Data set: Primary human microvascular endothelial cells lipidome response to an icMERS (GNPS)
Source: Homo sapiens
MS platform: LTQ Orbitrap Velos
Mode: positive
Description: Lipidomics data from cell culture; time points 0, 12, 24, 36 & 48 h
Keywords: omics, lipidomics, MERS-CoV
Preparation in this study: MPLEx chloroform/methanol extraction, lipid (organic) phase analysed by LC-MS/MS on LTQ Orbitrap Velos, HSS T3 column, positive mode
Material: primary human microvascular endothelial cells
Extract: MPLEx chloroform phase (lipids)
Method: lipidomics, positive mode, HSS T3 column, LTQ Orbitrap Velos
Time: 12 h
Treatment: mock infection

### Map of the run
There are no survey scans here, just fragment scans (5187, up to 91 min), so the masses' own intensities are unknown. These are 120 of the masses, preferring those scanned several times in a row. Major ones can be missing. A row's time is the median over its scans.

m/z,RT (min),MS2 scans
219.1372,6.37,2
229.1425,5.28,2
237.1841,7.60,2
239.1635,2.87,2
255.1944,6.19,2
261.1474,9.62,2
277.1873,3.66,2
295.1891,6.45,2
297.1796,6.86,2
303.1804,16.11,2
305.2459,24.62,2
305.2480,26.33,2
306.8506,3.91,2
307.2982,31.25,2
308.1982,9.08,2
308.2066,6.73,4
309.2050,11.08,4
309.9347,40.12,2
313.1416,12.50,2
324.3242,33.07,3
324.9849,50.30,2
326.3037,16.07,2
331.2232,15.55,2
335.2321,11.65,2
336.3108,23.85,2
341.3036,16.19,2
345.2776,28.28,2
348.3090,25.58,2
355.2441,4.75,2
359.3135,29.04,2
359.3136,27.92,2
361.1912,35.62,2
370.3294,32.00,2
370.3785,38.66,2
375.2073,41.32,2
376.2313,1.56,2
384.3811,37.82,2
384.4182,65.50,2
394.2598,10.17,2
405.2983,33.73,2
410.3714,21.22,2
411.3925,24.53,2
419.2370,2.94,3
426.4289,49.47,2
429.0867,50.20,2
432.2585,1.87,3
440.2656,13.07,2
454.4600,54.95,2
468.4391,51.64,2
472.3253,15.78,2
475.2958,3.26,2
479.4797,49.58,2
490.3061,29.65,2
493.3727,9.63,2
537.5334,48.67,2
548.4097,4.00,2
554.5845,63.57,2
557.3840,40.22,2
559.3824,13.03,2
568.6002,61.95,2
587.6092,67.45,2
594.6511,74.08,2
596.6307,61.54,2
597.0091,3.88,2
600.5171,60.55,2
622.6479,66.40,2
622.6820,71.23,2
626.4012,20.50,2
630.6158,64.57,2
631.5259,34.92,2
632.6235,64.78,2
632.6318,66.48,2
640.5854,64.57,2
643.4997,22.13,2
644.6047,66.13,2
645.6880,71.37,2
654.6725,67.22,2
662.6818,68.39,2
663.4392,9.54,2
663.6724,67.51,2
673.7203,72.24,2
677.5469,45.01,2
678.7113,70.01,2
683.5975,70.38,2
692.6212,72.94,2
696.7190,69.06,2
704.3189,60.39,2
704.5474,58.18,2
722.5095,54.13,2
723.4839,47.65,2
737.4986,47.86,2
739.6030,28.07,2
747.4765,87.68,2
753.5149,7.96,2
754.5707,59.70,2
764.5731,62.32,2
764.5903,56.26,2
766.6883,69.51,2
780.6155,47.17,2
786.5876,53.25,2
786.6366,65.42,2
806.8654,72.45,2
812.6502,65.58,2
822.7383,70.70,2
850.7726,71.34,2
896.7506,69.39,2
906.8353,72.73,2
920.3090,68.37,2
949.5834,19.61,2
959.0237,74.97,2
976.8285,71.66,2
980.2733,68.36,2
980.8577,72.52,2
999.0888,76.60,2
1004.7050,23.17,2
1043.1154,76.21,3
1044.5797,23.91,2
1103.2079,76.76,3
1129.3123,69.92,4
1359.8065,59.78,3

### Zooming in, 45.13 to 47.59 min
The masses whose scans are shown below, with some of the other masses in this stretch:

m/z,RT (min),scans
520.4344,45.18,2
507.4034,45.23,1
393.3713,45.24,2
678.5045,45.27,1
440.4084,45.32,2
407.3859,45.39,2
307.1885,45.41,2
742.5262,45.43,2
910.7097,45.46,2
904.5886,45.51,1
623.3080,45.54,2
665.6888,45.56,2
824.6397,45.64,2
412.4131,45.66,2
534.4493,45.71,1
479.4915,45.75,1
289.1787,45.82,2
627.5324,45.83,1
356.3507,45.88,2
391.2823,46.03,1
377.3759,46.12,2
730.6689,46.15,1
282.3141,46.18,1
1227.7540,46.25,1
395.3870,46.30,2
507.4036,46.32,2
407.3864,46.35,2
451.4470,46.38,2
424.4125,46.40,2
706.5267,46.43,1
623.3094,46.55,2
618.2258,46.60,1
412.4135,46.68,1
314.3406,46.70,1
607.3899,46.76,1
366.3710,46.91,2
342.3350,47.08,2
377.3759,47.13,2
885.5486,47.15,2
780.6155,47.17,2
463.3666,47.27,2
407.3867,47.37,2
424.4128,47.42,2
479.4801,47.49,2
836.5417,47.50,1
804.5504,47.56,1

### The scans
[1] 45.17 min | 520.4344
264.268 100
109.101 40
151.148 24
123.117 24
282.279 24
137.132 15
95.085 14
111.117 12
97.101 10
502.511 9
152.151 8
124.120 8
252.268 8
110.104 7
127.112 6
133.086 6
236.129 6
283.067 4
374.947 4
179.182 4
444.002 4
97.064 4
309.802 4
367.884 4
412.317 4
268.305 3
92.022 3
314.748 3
Formula candidates: C32H58NO4+ 0.82. If C32H58NO4+: fragment formulas: 282.279 C18H36NO+, 264.268 C18H34N+, 252.268 C17H34N+, 151.148 C11H19+, 137.132 C10H17+, 127.112 C8H15O+, 123.117 C9H15+, 111.117 C8H15+, 109.101 C8H13+, 97.101 C7H13+, 97.064 C6H9O+, 95.085 C7H11+.

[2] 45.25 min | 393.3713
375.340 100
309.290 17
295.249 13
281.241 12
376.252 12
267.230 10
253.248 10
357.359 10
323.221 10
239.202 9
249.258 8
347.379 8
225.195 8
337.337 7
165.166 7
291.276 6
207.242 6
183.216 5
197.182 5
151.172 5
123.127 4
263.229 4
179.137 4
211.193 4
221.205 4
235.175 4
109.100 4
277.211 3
Best ion formula, uncertain: C26H49O2+. This scan alone may not settle the call. Much of the strong signal is not assigned to this ion.

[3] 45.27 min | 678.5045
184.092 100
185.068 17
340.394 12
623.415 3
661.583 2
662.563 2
Best ion formula, uncertain: C36H73NO8P+. This scan alone may not settle the call. Much of the strong signal is not assigned to this ion.

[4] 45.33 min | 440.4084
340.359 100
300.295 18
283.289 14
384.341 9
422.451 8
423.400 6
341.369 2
Ion formula C27H54NO3+; adduct and structure open. This scan alone may not settle the call.

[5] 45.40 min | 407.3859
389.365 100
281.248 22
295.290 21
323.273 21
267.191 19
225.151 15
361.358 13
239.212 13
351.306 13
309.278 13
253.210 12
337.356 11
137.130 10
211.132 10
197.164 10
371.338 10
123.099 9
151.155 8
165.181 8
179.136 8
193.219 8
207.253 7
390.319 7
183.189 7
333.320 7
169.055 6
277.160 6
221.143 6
Ion formula C27H51O2+; adduct and structure open. This scan alone may not settle the call. Much of the strong signal is not assigned to this ion.

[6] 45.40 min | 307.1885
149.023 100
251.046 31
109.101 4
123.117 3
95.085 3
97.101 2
Ion C18H27O4+, likely [M+H]+ of C18H26O4; structure open. Confidence 1.00. Class: Benzene and substituted derivatives.
Fragment ions: m/z 149.023 C8H5O3+

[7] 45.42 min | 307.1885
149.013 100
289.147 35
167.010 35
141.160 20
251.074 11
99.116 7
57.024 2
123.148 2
Ion formula C18H27O4+; adduct and structure open. This scan alone may not settle the call. Much of the strong signal is not assigned to this ion.

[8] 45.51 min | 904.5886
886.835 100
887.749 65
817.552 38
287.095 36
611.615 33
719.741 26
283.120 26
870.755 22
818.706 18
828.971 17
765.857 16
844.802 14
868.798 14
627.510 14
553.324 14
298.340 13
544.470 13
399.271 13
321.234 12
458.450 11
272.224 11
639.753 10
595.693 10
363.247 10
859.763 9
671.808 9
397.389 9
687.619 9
Best ion formula, uncertain: C47H87NO13P+.

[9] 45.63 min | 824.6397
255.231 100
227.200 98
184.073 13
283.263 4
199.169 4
Ion C44H90NO12+, likely [M+NH4]+ of C44H86O12; structure open. Confidence 0.94. Class: Glycerolipids.
Candidates for C44H86O12 [M+NH4]+, with the chance of each: CCCCCCCCCCCCCC(=O)OCCOCCOCCOCCOCCOCCOCCOCCOCCOC(=O)CCCCCCCCCCC (in silico) (0.21); other (0.79)
Fragment ions: m/z 227.200 C14H27O2+; m/z 255.231 C16H31O2+

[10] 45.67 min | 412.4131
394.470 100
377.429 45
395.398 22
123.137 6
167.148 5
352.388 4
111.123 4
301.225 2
Best ion formula, uncertain: C26H54NO2+. Another ion of the same compound would help confirm this. Much of the strong signal is not assigned to this ion.

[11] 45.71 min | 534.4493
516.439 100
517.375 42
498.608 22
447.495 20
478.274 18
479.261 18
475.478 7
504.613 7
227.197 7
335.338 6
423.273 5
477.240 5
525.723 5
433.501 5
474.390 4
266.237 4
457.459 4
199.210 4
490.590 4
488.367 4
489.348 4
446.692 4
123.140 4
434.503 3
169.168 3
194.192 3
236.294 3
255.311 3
Best ion formula, uncertain: C33H60NO4+.

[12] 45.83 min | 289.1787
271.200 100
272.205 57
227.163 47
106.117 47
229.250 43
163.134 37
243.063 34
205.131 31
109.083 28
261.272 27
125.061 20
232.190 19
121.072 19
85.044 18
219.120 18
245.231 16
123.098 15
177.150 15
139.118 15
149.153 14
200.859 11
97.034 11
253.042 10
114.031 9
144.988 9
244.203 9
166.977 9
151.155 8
Best ion formula, uncertain: C18H25O3+. This scan alone may not settle the call. Much of the strong signal is not assigned to this ion.

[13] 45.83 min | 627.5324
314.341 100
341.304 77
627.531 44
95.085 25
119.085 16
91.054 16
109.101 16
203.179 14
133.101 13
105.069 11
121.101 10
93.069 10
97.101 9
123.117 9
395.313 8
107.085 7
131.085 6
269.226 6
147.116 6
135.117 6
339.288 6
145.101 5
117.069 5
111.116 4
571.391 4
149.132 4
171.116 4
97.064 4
Ion formula C41H71O4+; adduct and structure open. Confidence 0.96.
Fragment ions: m/z 91.054 C7H7+; m/z 93.069 C7H9+; m/z 95.085 C7H11+; m/z 97.101 C7H13+; m/z 105.069 C8H9+; m/z 107.085 C8H11+; m/z 109.101 C8H13+; m/z 111.116 C8H15+; m/z 117.069 C9H9+; m/z 119.085 C9H11+; m/z 121.101 C9H13+; m/z 123.117 C9H15+; m/z 131.085 C10H11+; m/z 133.101 C10H13+; m/z 135.117 C10H15+; m/z 145.101 C11H13+; m/z 147.116 C11H15+; m/z 203.179 C15H23+; m/z 269.226 C20H29+; m/z 339.288 C21H39O3+; m/z 341.304 C21H41O3+; m/z 395.313 C24H43O4+; m/z 627.531 C41H71O4+ (precursor)

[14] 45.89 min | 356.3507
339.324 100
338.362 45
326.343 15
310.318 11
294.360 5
Ion C22H46NO2+, likely [M+NH4]+ of C22H42O2; structure open. Confidence 0.74.
Fragment ions: m/z 339.324 C22H43O2+ (loss of NH3)

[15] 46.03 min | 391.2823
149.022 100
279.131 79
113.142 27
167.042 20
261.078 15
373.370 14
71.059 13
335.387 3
Ion formula C24H39O4+; adduct and structure open. This scan alone may not settle the call. Much of the strong signal is not assigned to this ion.

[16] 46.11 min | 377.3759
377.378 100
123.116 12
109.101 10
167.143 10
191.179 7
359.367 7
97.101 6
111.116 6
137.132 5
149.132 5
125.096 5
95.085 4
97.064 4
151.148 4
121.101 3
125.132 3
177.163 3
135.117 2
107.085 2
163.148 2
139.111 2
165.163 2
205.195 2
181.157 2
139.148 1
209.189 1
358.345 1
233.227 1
Best ion formula, uncertain: C26H49O+. Confidence 0.81.
Fragment ions: m/z 95.085 C7H11+; m/z 97.064 C6H9O+; m/z 97.101 C7H13+; m/z 107.085 C8H11+; m/z 109.101 C8H13+; m/z 111.116 C8H15+; m/z 121.101 C9H13+; m/z 123.116 C9H15+; m/z 125.096 C8H13O+; m/z 125.132 C9H17+; m/z 135.117 C10H15+; m/z 137.132 C10H17+; m/z 139.111 C9H15O+; m/z 139.148 C10H19+; m/z 149.132 C11H17+; m/z 151.148 C11H19+; m/z 163.148 C12H19+; m/z 165.163 C12H21+; m/z 167.143 C11H19O+; m/z 177.163 C13H21+; m/z 181.157 C12H21O+; m/z 191.179 C14H23+; m/z 205.195 C15H25+; m/z 209.189 C14H25O+; m/z 359.367 C26H47+ (loss of H2O); m/z 377.378 C26H49O+ (precursor)

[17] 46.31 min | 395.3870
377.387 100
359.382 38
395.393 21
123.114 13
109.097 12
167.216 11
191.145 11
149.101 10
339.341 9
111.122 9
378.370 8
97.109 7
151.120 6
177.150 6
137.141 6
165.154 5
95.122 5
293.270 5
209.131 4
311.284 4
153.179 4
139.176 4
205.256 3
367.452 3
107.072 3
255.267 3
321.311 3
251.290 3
Ion formula C26H51O2+; adduct and structure open. This scan alone may not settle the call. Much of the strong signal is not assigned to this ion.

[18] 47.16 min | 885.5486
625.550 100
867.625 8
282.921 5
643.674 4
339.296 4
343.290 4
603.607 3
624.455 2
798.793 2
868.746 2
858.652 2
Ion formula C47H82O13P+; adduct and structure open. This scan alone may not settle the call.

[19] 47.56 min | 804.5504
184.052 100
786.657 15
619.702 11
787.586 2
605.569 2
Likely the lipid PC 38:7 (C46H78NO8P, [M+H]+). Confidence 0.77.

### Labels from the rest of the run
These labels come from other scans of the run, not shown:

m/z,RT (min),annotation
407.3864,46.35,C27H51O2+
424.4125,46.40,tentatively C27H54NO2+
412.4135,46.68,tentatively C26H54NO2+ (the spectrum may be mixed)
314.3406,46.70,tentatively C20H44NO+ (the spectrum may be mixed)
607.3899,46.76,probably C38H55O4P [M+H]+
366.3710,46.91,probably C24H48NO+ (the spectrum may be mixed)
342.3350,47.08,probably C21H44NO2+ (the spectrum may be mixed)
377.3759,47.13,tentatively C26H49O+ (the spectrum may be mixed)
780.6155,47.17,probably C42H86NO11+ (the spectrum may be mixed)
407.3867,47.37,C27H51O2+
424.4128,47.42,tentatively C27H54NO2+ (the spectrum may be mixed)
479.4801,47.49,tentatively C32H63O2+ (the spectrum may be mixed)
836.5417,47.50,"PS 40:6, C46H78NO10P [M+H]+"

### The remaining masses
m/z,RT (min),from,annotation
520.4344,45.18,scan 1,not assigned
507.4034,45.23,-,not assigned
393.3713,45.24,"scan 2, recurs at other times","tentatively C26H49O2+ (the spectrum may be mixed) (perhaps background, or a peak's tail)"
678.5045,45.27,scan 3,tentatively C36H73NO8P+ (the spectrum may be mixed)
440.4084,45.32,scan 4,probably C27H54NO3+
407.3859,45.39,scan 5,probably C27H51O2+ (the spectrum may be mixed)
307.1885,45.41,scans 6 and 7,probably C18H26O4 [M+H]+
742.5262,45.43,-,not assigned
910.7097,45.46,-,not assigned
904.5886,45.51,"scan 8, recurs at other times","tentatively C47H87NO13P+ (perhaps background, or a peak's tail)"
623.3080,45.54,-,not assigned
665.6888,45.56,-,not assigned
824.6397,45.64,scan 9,probably C44H86O12 [M+NH4]+
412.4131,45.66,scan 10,tentatively C26H54NO2+ (the spectrum may be mixed)
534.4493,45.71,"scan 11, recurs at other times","tentatively C33H60NO4+ (perhaps background, or a peak's tail)"
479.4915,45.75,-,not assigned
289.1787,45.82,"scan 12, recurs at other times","tentatively C18H25O3+ (the spectrum may be mixed) (perhaps background, or a peak's tail)"
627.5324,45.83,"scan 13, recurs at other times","C41H71O4+ (perhaps background, or a peak's tail)"
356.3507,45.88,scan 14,probably C22H42O2 [M+NH4]+
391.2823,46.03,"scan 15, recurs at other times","probably C24H39O4+ (the spectrum may be mixed) (perhaps background, or a peak's tail)"
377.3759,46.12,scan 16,tentatively C26H49O+
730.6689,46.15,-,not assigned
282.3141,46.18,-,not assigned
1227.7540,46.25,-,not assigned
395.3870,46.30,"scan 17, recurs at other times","probably C26H51O2+ (the spectrum may be mixed) (perhaps background, or a peak's tail)"
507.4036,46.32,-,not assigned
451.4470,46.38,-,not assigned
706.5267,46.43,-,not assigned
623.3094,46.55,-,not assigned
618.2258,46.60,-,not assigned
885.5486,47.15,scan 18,probably C47H82O13P+
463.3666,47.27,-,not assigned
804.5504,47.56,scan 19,"likely PC 38:7, C46H78NO8P [M+H]+"